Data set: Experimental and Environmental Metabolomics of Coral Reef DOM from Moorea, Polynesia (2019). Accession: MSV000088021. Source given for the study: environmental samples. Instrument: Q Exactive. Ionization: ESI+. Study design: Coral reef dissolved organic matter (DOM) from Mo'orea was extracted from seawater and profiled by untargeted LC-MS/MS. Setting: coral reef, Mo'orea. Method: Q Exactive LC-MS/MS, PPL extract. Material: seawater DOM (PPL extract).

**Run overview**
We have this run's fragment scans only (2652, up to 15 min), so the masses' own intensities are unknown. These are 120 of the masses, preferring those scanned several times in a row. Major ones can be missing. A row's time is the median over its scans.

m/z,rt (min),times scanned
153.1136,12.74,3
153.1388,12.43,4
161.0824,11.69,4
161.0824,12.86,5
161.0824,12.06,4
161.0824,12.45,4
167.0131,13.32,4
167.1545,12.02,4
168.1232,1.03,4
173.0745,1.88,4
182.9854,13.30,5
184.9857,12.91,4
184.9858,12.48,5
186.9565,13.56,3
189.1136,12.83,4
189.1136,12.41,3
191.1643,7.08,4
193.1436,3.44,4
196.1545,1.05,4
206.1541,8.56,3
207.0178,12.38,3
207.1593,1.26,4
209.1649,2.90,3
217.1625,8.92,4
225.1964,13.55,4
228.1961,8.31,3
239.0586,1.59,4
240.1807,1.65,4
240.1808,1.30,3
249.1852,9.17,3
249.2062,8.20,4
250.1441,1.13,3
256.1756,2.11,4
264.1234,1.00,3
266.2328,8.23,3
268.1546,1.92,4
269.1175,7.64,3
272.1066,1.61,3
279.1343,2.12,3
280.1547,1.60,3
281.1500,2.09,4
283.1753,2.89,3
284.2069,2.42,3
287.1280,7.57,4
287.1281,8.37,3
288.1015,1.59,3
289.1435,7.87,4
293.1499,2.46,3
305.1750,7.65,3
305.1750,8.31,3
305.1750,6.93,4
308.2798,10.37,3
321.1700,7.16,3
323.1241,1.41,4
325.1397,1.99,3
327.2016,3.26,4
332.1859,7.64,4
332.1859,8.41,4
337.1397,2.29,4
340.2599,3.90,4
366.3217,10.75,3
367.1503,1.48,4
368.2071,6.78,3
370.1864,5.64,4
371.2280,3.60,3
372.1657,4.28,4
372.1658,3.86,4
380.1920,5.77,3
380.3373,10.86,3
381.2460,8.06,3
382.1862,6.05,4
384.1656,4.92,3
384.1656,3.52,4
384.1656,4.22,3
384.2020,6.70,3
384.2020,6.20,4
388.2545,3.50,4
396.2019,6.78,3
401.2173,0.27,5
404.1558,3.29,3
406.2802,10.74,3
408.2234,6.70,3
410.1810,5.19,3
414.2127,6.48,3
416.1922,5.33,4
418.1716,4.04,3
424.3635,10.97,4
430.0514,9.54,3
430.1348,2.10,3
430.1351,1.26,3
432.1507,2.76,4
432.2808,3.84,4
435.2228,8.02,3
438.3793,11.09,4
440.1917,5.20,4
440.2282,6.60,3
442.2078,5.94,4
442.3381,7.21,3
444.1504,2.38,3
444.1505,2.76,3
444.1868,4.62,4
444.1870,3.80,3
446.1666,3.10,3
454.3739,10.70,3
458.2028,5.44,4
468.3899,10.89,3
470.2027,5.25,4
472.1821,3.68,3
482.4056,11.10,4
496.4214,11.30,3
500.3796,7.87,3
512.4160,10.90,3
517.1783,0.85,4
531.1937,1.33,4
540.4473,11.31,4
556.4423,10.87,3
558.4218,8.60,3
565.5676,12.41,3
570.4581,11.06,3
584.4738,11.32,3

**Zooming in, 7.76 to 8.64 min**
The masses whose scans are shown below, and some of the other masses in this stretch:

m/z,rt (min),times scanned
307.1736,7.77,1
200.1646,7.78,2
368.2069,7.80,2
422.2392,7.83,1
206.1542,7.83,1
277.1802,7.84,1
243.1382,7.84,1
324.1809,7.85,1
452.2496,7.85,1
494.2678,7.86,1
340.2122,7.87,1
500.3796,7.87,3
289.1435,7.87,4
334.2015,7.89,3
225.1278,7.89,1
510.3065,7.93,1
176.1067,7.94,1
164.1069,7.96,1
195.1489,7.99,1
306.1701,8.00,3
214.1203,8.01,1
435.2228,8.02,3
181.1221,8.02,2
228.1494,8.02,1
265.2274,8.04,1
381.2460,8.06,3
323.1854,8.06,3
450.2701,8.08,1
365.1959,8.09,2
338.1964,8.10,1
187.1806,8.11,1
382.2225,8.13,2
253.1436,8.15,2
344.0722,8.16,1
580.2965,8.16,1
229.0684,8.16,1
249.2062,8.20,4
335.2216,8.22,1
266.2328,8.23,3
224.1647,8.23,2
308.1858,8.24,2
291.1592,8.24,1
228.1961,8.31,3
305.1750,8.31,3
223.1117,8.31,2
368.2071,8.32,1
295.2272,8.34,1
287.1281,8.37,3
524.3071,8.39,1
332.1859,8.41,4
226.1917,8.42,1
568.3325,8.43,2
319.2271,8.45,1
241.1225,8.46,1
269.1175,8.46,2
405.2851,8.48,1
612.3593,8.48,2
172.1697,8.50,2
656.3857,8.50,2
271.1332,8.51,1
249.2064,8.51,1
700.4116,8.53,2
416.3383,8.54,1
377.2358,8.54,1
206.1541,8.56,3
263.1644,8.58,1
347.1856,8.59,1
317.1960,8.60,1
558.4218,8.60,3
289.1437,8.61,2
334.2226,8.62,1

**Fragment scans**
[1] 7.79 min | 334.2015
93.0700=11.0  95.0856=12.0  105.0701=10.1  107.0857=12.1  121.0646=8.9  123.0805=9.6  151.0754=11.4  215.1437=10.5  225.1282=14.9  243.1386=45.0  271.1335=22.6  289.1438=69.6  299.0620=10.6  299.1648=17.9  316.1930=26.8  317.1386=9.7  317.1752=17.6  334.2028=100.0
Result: The ion is C19H28NO4+. Estimated probability 0.99.
Annotated peaks: 334.2028 = C19H28NO4+ precursor; 317.1752 = C19H25O4+ loss of NH3; 299.1648 = C19H23O3+ loss of H2O + NH3; 289.1438 = C17H21O4+ loss of C2H7N; 271.1335 = C17H19O3+; 243.1386 = C16H19O2+ loss of C3H9NO2; 225.1282 = C16H17O+; 215.1437 = C15H19O+; 151.0754 = C9H11O2+; 123.0805 = C8H11O+; 121.0646 = C8H9O+; 107.0857 = C8H11+; 105.0701 = C8H9+; 95.0856 = C7H11+; 93.0700 = C7H9+

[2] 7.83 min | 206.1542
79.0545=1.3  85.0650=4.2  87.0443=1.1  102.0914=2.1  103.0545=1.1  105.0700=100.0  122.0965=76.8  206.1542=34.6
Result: Likely formula C13H19NO ([M+H]+, ion C13H20NO+). Estimated probability 1.00. Likely class: Fatty Acyls.
Annotated peaks: 206.1542 = C13H20NO+ precursor; 122.0965 = C8H12N+ loss of C5H8O; 105.0700 = C8H9+; 85.0650 = C5H9O+
Candidates for C13H19NO [M+H]+, with the chance of each: N-(2-phenylethyl)pentanamide, CCCCC(=O)NCCc1ccccc1 (19%); 3-methyl-n-(2-phenylethyl)butanamide, CC(C)CC(=O)NCCc1ccccc1 (19%); 2-Methylbutyric acid 2-phenylethylamide, CCC(C)C(=O)NCCc1ccccc1 (3%); something else (59%)

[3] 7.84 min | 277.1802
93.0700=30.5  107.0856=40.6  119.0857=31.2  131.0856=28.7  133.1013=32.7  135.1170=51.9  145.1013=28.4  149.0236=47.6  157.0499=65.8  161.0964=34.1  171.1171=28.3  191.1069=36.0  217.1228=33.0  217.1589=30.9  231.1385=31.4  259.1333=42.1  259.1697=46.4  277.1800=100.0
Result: The ion is C17H25O3+. Estimated probability 1.00.
Annotated peaks: 277.1800 = C17H25O3+ precursor; 259.1697 = C17H23O2+ loss of H2O; 231.1385 = C15H19O2+ loss of C2H6O; 217.1589 = C15H21O+ loss of C2H4O2; 217.1228 = C14H17O2+ loss of C3H8O; 191.1069 = C12H15O2+ loss of C5H10O; 171.1171 = C13H15+; 161.0964 = C11H13O+; 149.0236 = C8H5O3+; 145.1013 = C11H13+; 135.1170 = C10H15+; 133.1013 = C10H13+; 131.0856 = C10H11+; 119.0857 = C9H11+; 107.0856 = C8H11+; 93.0700 = C7H9+

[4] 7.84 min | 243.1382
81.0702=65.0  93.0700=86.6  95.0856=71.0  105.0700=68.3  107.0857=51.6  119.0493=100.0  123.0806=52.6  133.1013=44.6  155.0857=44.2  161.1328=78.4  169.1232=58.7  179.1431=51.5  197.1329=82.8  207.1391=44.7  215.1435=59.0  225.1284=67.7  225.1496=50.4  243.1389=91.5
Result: The ion is C16H19O2+. Estimated probability 0.99.
Annotated peaks: 243.1389 = C16H19O2+ precursor; 225.1284 = C16H17O+ loss of H2O; 215.1435 = C15H19O+ loss of CO; 197.1329 = C15H17+ loss of CH2O2; 161.1328 = C12H17+ loss of C4H2O2; 155.0857 = C12H11+ loss of C4H8O2; 133.1013 = C10H13+; 123.0806 = C8H11O+; 119.0493 = C8H7O+; 107.0857 = C8H11+; 105.0700 = C8H9+; 95.0856 = C7H11+; 93.0700 = C7H9+; 81.0702 = C6H9+

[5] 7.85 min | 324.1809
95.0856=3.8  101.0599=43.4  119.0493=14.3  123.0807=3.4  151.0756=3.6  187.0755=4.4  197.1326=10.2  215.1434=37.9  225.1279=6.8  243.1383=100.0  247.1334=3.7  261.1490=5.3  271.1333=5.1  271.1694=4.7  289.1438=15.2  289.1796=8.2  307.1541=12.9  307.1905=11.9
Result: Likely formula C17H22O5 ([M+NH4]+, ion C17H26NO5+). Estimated probability 0.98.
Annotated peaks: 307.1541 = C17H23O5+ loss of NH3; 289.1438 = C17H21O4+ loss of H2O + NH3; 271.1333 = C17H19O3+ loss of 2 H2O + NH3; 261.1490 = C16H21O3+ loss of CH5NO2; 243.1383 = C16H19O2+; 225.1279 = C16H17O+; 215.1434 = C15H19O+; 197.1326 = C15H17+; 119.0493 = C8H7O+; 101.0599 = C5H9O2+

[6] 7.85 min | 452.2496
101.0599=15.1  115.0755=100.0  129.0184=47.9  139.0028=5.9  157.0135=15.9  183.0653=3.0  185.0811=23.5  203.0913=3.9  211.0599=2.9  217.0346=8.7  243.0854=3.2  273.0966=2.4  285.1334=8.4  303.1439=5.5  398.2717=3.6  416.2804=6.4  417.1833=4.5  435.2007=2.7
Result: Likely formula C20H34O10 ([M+NH4]+, ion C20H38NO10+). Estimated probability 0.98. Likely class: Carboxylic acids and derivatives.
Annotated peaks: 303.1439 = C14H23O7+; 217.0346 = C8H9O7+; 185.0811 = C9H13O4+; 157.0135 = C6H5O5+; 129.0184 = C5H5O4+; 115.0755 = C6H11O2+; 101.0599 = C5H9O2+

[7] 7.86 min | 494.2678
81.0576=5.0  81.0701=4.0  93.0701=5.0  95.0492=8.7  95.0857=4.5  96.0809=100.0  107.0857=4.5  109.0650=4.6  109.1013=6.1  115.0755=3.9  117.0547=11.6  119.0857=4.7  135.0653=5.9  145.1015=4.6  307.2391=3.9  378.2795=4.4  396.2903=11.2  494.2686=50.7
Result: Candidate ion formulas, none certain: C26H41NO6P+, score 0.24. Mass differences fit H3PO4 to 396.2903. Small ions: 135.0653 C5H11O4+, 117.0547 C5H9O3+, 109.1013 C8H13+, 96.0809 C6H10N+, 95.0492 C6H7O+, 93.0701 C7H9+.

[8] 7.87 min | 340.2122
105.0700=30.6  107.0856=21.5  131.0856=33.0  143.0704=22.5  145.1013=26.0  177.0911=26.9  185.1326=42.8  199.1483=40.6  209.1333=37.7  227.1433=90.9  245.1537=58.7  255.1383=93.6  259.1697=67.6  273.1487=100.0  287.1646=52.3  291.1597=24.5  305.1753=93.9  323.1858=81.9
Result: Likely formula C18H26O5 ([M+NH4]+, ion C18H30NO5+). Estimated probability 0.99.
Annotated peaks: 323.1858 = C18H27O5+ loss of NH3; 305.1753 = C18H25O4+ loss of H2O + NH3; 291.1597 = C17H23O4+; 287.1646 = C18H23O3+ loss of 2 H2O + NH3; 273.1487 = C17H21O3+; 259.1697 = C17H23O2+; 255.1383 = C17H19O2+; 245.1537 = C16H21O2+; 227.1433 = C16H19O+; 209.1333 = C16H17+; 199.1483 = C15H19+; 185.1326 = C14H17+; 177.0911 = C11H13O2+; 145.1013 = C11H13+; 143.0704 = C7H11O3+; 131.0856 = C10H11+; 107.0856 = C8H11+; 105.0700 = C8H9+

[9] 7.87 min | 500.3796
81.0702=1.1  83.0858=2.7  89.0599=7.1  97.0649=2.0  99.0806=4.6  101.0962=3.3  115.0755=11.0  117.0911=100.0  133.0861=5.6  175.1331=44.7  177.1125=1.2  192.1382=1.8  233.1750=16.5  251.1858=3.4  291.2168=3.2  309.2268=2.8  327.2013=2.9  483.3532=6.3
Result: Likely PPG (8), CC(O)COC(C)COC(C)COC(C)COC(C)COC(C)COC(C)COC(C)CO (C24H50O9, [M+NH4]+). Estimated probability 0.77. Likely class: Organooxygen compounds.
Annotated peaks: 483.3532 = C24H51O9+ loss of NH3; 233.1750 = C12H25O4+; 175.1331 = C9H19O3+; 133.0861 = C6H13O3+; 117.0911 = C6H13O2+; 115.0755 = C6H11O2+; 99.0806 = C6H11O+; 89.0599 = C4H9O2+ (piece *COC(C)CO)
Candidates for C24H50O9 [M+NH4]+, with the chance of each: PPG (8), CC(O)COC(C)COC(C)COC(C)COC(C)COC(C)COC(C)COC(C)CO (77%); OCCCOCCCOCCCOCCCOCCCOCCCOCCCOCCCO (5%); CC(O)COC(C)COC(C)COC(C)COCC(C)OCC(C)OCC(C)OCC(C)O (4%); something else (14%)

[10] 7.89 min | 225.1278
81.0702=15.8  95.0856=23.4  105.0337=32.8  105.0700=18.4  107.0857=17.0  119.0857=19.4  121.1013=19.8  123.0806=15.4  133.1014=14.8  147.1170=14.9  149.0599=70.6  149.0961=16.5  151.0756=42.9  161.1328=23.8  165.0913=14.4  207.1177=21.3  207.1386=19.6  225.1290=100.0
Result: The ion is C16H17O+. Another ion of the same compound would help confirm this. Estimated probability 0.93.
Annotated peaks: 225.1290 = C16H17O+ precursor; 207.1177 = C16H15+ loss of H2O; 149.0961 = C10H13O+ loss of C6H4; 133.1014 = C10H13+ loss of C6H4O; 123.0806 = C8H11O+; 121.1013 = C9H13+; 119.0857 = C9H11+; 107.0857 = C8H11+; 105.0700 = C8H9+; 105.0337 = C7H5O+; 95.0856 = C7H11+; 81.0702 = C6H9+

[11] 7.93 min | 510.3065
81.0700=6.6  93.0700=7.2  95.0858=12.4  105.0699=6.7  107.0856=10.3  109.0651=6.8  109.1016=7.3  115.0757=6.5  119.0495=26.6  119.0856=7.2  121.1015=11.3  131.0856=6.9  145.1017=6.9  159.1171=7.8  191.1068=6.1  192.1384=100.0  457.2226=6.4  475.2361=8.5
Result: The ion is C27H44NO8+. Estimated probability 0.99.
Annotated peaks: 192.1384 = C12H18NO+; 191.1068 = C12H15O2+; 159.1171 = C12H15+; 145.1017 = C11H13+; 131.0856 = C10H11+; 121.1015 = C9H13+; 119.0856 = C9H11+; 119.0495 = C8H7O+; 115.0757 = C6H11O2+; 109.1016 = C8H13+; 109.0651 = C7H9O+; 107.0856 = C8H11+; 105.0699 = C8H9+; 95.0858 = C7H11+; 93.0700 = C7H9+; 81.0700 = C6H9+

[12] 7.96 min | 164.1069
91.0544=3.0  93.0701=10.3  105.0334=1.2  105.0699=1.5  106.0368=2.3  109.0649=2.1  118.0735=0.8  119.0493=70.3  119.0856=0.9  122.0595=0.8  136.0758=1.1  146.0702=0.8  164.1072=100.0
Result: The ion is C10H14NO+. Estimated probability 1.00. Likely class: Benzene and substituted derivatives.
Annotated peaks: 164.1072 = C10H14NO+ precursor; 119.0493 = C8H7O+ loss of C2H7N; 93.0701 = C7H9+ loss of C3H5NO; 91.0544 = C7H7+ loss of C3H7NO

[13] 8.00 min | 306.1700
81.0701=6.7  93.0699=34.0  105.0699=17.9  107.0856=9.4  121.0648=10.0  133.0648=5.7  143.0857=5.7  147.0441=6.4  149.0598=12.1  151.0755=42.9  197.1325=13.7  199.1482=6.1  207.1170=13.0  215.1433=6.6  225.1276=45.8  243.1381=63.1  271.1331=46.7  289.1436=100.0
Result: Likely formula C17H20O4 ([M+NH4]+, ion C17H24NO4+). Estimated probability 0.99.
Annotated peaks: 289.1436 = C17H21O4+ loss of NH3; 271.1331 = C17H19O3+ loss of H2O + NH3; 243.1381 = C16H19O2+ loss of CH5NO2; 225.1276 = C16H17O+; 215.1433 = C15H19O+ loss of C2H5NO3; 207.1170 = C16H15+; 199.1482 = C15H19+; 197.1325 = C15H17+; 151.0755 = C9H11O2+; 149.0598 = C9H9O2+; 147.0441 = C9H7O2+; 143.0857 = C11H11+; 133.0648 = C9H9O+; 121.0648 = C8H9O+; 107.0856 = C8H11+; 105.0699 = C8H9+; 93.0699 = C7H9+; 81.0701 = C6H9+

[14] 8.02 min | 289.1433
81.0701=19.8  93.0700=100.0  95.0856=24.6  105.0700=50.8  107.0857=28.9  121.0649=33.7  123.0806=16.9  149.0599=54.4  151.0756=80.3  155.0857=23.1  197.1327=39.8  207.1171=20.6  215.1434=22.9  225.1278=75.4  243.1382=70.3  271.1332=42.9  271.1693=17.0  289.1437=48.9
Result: Appears at about the same time as scan 5, and the two masses fit one molecule, C17H22O5, as [M+NH4]+ there and [M+H-H2O]+ here. So this ion is probably C17H21O4+.
Annotated peaks: 289.1437 = C17H21O4+ precursor; 271.1332 = C17H19O3+ loss of H2O; 243.1382 = C16H19O2+ loss of CH2O2; 225.1278 = C16H17O+ loss of CH2O2 + H2O; 215.1434 = C15H19O+ loss of C2H2O3; 207.1171 = C16H15+; 197.1327 = C15H17+ loss of C2H4O4; 155.0857 = C12H11+; 151.0756 = C9H11O2+; 149.0599 = C9H9O2+; 123.0806 = C8H11O+; 121.0649 = C8H9O+; 107.0857 = C8H11+; 105.0700 = C8H9+; 95.0856 = C7H11+; 93.0700 = C7H9+; 81.0701 = C6H9+

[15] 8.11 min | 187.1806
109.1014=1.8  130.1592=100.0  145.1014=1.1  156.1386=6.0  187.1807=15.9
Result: Likely formula C10H22N2O ([M+H]+, ion C10H23N2O+). Estimated probability 0.99.
Annotated peaks: 187.1807 = C10H23N2O+ precursor; 156.1386 = C9H18NO+ loss of CH5N; 130.1592 = C8H20N+ loss of C2H3NO
Candidates for C10H22N2O [M+H]+, with the chance of each: 1,1-dibutyl-3-methylurea, CCCCN(CCCC)C(=O)NC (31%); something else (69%)

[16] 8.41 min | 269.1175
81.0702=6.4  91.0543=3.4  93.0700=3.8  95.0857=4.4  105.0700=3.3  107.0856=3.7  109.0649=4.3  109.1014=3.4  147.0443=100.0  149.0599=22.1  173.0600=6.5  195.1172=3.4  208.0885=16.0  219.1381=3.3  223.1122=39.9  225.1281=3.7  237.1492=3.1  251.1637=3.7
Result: The ion is C17H17O3+. Estimated probability 1.00.
Annotated peaks: 223.1122 = C16H15O+ loss of CH2O2; 208.0885 = C15H12O+•; 173.0600 = C11H9O2+ loss of C6H8O; 149.0599 = C9H9O2+; 147.0443 = C9H7O2+; 109.0649 = C7H9O+; 95.0857 = C7H11+; 81.0702 = C6H9+

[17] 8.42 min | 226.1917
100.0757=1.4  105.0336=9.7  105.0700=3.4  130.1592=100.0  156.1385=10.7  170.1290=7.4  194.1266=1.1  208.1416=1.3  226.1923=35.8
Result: Likely formula C12H23N3O ([M+H]+, ion C12H24N3O+). Estimated probability 0.98. Likely class: Organic carbonic acids and derivatives.
Annotated peaks: 226.1923 = C12H24N3O+ precursor; 170.1290 = C8H16N3O+ loss of C4H8; 156.1385 = C9H18NO+ loss of C3H6N2; 130.1592 = C8H20N+ loss of C4H4N2O; 105.0336 = C7H5O+
Candidates for C12H23N3O [M+H]+, with the chance of each: CCCCN(CCCC)C(=O)NCCC#N (in silico) (11%); something else (89%)

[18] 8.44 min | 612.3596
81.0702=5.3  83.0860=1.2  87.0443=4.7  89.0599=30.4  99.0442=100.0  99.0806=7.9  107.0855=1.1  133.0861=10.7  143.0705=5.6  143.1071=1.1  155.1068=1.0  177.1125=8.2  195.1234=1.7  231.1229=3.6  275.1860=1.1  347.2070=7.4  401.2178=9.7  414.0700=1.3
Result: Likely formula C28H50O13 ([M+NH4]+, ion C28H54NO13+). Estimated probability 0.97. Likely class: Carboxylic acids and derivatives.
Annotated peaks: 347.2070 = C17H31O7+; 177.1125 = C8H17O4+; 143.0705 = C7H11O3+; 133.0861 = C6H13O3+; 99.0806 = C6H11O+; 99.0442 = C5H7O2+; 89.0599 = C4H9O2+; 87.0443 = C4H7O2+; 81.0702 = C6H9+

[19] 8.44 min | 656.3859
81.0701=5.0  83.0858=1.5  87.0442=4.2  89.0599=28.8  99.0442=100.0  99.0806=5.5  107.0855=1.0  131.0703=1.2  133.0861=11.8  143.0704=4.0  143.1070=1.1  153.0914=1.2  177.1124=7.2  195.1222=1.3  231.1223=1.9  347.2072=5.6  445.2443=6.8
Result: Likely formula C30H54O14 ([M+NH4]+, ion C30H58NO14+). Estimated probability 0.99. Likely class: Carboxylic acids and derivatives.
Annotated peaks: 347.2072 = C17H31O7+; 177.1124 = C8H17O4+; 133.0861 = C6H13O3+; 99.0806 = C6H11O+; 99.0442 = C5H7O2+; 89.0599 = C4H9O2+; 87.0442 = C4H7O2+; 81.0701 = C6H9+

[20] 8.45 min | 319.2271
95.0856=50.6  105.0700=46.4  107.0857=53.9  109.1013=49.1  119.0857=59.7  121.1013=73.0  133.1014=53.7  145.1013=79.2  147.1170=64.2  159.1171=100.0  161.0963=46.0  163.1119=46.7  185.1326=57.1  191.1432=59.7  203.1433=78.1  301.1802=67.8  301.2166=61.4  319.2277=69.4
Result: The ion is C20H31O3+. Estimated probability 1.00.
Annotated peaks: 319.2277 = C20H31O3+ precursor; 301.2166 = C20H29O2+ loss of H2O; 203.1433 = C14H19O+; 191.1432 = C13H19O+; 185.1326 = C14H17+; 163.1119 = C11H15O+; 161.0963 = C11H13O+; 159.1171 = C12H15+; 147.1170 = C11H15+; 145.1013 = C11H13+; 133.1014 = C10H13+; 121.1013 = C9H13+; 119.0857 = C9H11+; 109.1013 = C8H13+; 107.0857 = C8H11+; 105.0700 = C8H9+; 95.0856 = C7H11+

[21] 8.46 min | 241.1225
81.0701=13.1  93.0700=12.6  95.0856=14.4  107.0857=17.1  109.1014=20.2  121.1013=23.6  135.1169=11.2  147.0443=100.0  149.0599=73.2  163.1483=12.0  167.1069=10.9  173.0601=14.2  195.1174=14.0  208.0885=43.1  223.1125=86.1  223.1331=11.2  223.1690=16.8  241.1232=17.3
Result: The ion is C16H17O2+. Estimated probability 1.00.
Annotated peaks: 241.1232 = C16H17O2+ precursor; 223.1125 = C16H15O+ loss of H2O; 208.0885 = C15H12O+•; 195.1174 = C15H15+ loss of CH2O2; 173.0601 = C11H9O2+ loss of C5H8; 149.0599 = C9H9O2+ loss of C7H8; 147.0443 = C9H7O2+ loss of C7H10; 121.1013 = C9H13+; 109.1014 = C8H13+; 107.0857 = C8H11+; 95.0856 = C7H11+; 93.0700 = C7H9+; 81.0701 = C6H9+

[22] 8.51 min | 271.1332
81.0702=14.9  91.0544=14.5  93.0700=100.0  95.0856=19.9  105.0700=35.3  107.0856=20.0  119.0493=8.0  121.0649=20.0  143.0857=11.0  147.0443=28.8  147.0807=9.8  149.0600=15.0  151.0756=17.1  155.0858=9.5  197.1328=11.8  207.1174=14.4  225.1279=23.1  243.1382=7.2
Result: The ion is C17H19O3+. Estimated probability 1.00.
Annotated peaks: 243.1382 = C16H19O2+ loss of CO; 225.1279 = C16H17O+ loss of CH2O2; 207.1174 = C16H15+ loss of CH2O2 + H2O; 197.1328 = C15H17+ loss of C2H2O3; 155.0858 = C12H11+; 151.0756 = C9H11O2+; 149.0600 = C9H9O2+; 147.0807 = C10H11O+; 147.0443 = C9H7O2+; 143.0857 = C11H11+; 121.0649 = C8H9O+; 119.0493 = C8H7O+; 107.0856 = C8H11+; 105.0700 = C8H9+; 95.0856 = C7H11+; 93.0700 = C7H9+; 91.0544 = C7H7+; 81.0702 = C6H9+

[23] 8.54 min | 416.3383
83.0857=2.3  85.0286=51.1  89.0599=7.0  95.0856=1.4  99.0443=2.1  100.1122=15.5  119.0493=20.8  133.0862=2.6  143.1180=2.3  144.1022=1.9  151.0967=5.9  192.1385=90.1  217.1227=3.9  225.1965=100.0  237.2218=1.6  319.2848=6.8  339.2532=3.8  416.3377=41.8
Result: Fragments are those of a acylcarnitine. Mass fits CAR 16:0;O, C23H45NO5, as [M+H]+.
Annotated peaks: 416.3377 = C23H46NO5+ precursor; 319.2848 = C18H39O4+ loss of C5H7NO; 192.1385 = C12H18NO+; 151.0967 = C6H15O4+; 119.0493 = C8H7O+; 100.1122 = C6H14N+; 85.0286 = C4H5O2+

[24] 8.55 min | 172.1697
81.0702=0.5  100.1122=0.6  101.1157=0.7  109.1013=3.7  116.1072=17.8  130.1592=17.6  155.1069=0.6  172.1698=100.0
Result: Likely formula C10H21NO ([M+H]+, ion C10H22NO+). Estimated probability 0.97.
Annotated peaks: 172.1698 = C10H22NO+ precursor; 130.1592 = C8H20N+ loss of C2H2O; 116.1072 = C6H14NO+ loss of C4H8; 109.1013 = C8H13+
Candidates for C10H21NO [M+H]+, with the chance of each: N,N-Dibutylacetamide, CCCCN(CCCC)C(C)=O (14%); something else (86%)

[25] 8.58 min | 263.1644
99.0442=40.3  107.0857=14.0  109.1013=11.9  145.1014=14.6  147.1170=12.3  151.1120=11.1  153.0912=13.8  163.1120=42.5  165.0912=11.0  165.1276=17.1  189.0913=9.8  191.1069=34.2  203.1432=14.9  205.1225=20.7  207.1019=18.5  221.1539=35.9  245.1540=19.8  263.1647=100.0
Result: The ion is C16H23O3+. Estimated probability 1.00.
Annotated peaks: 263.1647 = C16H23O3+ precursor; 245.1540 = C16H21O2+ loss of H2O; 221.1539 = C14H21O2+ loss of C2H2O; 207.1019 = C12H15O3+ loss of C4H8; 205.1225 = C13H17O2+ loss of C3H6O; 203.1432 = C14H19O+ loss of C2H4O2; 191.1069 = C12H15O2+ loss of C4H8O; 189.0913 = C12H13O2+ loss of C4H10O; 165.1276 = C11H17O+ loss of C5H6O2; 165.0912 = C10H13O2+ loss of C6H10O; 163.1120 = C11H15O+; 153.0912 = C9H13O2+; 151.1120 = C10H15O+; 147.1170 = C11H15+; 145.1014 = C11H13+; 109.1013 = C8H13+; 107.0857 = C8H11+; 99.0442 = C5H7O2+

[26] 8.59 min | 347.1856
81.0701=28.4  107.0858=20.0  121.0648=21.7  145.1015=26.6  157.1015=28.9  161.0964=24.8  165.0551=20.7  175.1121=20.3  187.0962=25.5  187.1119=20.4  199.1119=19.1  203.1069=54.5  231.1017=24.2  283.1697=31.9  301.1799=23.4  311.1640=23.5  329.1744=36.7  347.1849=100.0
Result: The ion is C20H27O5+. Estimated probability 1.00.
Annotated peaks: 347.1849 = C20H27O5+ precursor; 329.1744 = C20H25O4+ loss of H2O; 311.1640 = C20H23O3+ loss of 2 H2O; 301.1799 = C19H25O3+ loss of CH2O2; 283.1697 = C19H23O2+ loss of CH2O2 + H2O; 231.1017 = C14H15O3+; 203.1069 = C13H15O2+; 199.1119 = C14H15O+; 187.1119 = C13H15O+; 187.0962 = C9H15O4+; 175.1121 = C12H15O+; 165.0551 = C9H9O3+; 161.0964 = C11H13O+; 157.1015 = C12H13+; 145.1015 = C11H13+; 121.0648 = C8H9O+; 107.0858 = C8H11+; 81.0701 = C6H9+

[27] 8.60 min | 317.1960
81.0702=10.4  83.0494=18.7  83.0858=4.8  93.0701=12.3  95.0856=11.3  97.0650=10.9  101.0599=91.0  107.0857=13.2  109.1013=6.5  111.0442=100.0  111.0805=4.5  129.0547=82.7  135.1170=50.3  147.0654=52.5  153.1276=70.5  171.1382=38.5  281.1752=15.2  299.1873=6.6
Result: Likely formula C16H28O6 ([M+H]+, ion C16H29O6+). Estimated probability 0.97.
Annotated peaks: 281.1752 = C16H25O4+ loss of 2 H2O; 171.1382 = C10H19O2+; 153.1276 = C10H17O+; 147.0654 = C6H11O4+; 135.1170 = C10H15+; 129.0547 = C6H9O3+; 111.0805 = C7H11O+; 111.0442 = C6H7O2+; 109.1013 = C8H13+; 107.0857 = C8H11+; 101.0599 = C5H9O2+; 97.0650 = C6H9O+; 95.0856 = C7H11+; 93.0701 = C7H9+; 83.0858 = C6H11+; 83.0494 = C5H7O+; 81.0702 = C6H9+

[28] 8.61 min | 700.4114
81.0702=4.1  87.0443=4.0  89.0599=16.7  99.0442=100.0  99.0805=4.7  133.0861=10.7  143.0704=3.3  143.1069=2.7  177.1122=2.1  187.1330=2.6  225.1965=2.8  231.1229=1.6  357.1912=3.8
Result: Likely formula C32H58O15 ([M+NH4]+, ion C32H62NO15+). Estimated probability 0.99. Likely class: Carboxylic acids and derivatives.
Annotated peaks: 133.0861 = C6H13O3+; 99.0805 = C6H11O+; 99.0442 = C5H7O2+; 89.0599 = C4H9O2+; 87.0443 = C4H7O2+; 81.0702 = C6H9+

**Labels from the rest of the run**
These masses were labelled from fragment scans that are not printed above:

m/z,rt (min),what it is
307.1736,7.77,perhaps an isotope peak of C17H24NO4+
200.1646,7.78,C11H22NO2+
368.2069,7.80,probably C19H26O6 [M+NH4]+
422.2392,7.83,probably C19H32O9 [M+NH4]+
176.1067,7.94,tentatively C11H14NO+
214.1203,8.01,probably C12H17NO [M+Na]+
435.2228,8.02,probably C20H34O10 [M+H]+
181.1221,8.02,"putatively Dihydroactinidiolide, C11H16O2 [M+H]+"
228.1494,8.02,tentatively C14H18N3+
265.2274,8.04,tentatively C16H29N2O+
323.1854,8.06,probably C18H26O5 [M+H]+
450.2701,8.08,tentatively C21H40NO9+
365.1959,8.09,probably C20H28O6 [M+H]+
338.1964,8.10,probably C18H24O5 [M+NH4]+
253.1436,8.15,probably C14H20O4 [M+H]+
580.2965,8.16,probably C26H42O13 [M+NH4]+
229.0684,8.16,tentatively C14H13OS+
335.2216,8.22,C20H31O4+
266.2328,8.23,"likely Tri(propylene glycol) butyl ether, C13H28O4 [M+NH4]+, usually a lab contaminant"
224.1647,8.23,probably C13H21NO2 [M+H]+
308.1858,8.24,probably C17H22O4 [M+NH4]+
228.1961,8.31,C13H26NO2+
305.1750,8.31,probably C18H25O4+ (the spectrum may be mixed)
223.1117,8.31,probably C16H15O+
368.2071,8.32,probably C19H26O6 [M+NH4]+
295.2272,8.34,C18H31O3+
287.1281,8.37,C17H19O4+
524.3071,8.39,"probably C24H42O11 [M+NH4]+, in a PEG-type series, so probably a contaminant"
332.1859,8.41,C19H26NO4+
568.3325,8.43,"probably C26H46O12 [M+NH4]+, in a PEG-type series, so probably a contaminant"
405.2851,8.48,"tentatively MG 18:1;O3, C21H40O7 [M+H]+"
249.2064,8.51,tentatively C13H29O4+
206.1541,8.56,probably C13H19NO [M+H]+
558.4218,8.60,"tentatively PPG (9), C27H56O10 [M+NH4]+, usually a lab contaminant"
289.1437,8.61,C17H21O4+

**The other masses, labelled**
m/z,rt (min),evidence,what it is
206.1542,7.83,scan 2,probably C13H19NO [M+H]+
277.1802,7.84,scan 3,C17H25O3+
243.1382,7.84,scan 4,C16H19O2+
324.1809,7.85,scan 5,probably C17H22O5 [M+NH4]+
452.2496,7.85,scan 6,probably C20H34O10 [M+NH4]+
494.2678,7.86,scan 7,unknown
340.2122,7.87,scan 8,probably C18H26O5 [M+NH4]+
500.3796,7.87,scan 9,"likely PPG (8), C24H50O9 [M+NH4]+, usually a lab contaminant"
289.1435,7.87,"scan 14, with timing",probably [M+H-H2O]+ of the molecule that gives 324.1809 (C17H22O5)
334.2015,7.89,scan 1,C19H28NO4+
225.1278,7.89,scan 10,probably C16H17O+
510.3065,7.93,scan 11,C27H44NO8+
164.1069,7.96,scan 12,C10H14NO+
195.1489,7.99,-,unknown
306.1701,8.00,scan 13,probably C17H20O4 [M+NH4]+
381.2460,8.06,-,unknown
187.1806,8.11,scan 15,probably C10H22N2O [M+H]+
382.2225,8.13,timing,probably [M+NH4]+ of the molecule that gives 365.1959 (C20H28O6)
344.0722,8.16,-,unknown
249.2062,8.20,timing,"probably [M+H]+ of the molecule that gives 266.2328 (likely Tri(propylene glycol) butyl ether), usually a lab contaminant"
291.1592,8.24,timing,probably [M+H]+ of the molecule that gives 308.1858 (C17H22O4)
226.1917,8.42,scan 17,probably C12H23N3O [M+H]+
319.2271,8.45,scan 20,C20H31O3+
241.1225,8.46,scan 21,C16H17O2+
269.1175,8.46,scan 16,C17H17O3+
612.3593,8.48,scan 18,"probably C28H50O13 [M+NH4]+, in a PEG-type series, so probably a contaminant"
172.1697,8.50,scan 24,probably C10H21NO [M+H]+
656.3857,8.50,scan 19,"probably C30H54O14 [M+NH4]+, in a PEG-type series, so probably a contaminant"
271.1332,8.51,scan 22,C17H19O3+
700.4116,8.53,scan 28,"probably C32H58O15 [M+NH4]+, in a PEG-type series, so probably a contaminant"
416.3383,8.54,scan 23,"CAR 16:0;O, C23H45NO5 [M+H]+"
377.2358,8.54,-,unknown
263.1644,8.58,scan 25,C16H23O3+
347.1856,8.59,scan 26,C20H27O5+
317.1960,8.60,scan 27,probably C16H28O6 [M+H]+
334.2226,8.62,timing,probably [M+NH4]+ of the molecule that gives 317.1960 (C16H28O6)

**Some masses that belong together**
- At 7.85 min, 2 masses probably come from one molecule, C17H22O5: 324.1809 [M+NH4]+ and 289.1435 [M+H-H2O]+.
- At 8.09 min, 2 masses probably come from one molecule, C20H28O6: 365.1959 [M+H]+ and 382.2225 [M+NH4]+.
- At 8.23 min, 2 masses probably come from one molecule, likely Tri(propylene glycol) butyl ether (C13H28O4), usually a lab contaminant: 266.2328 [M+NH4]+ and 249.2062 [M+H]+.
- At 8.24 min, 2 masses probably come from one molecule, C17H22O4: 308.1858 [M+NH4]+ and 291.1592 [M+H]+.
- At 8.60 min, 2 masses probably come from one molecule, C16H28O6: 317.1960 [M+H]+ and 334.2226 [M+NH4]+.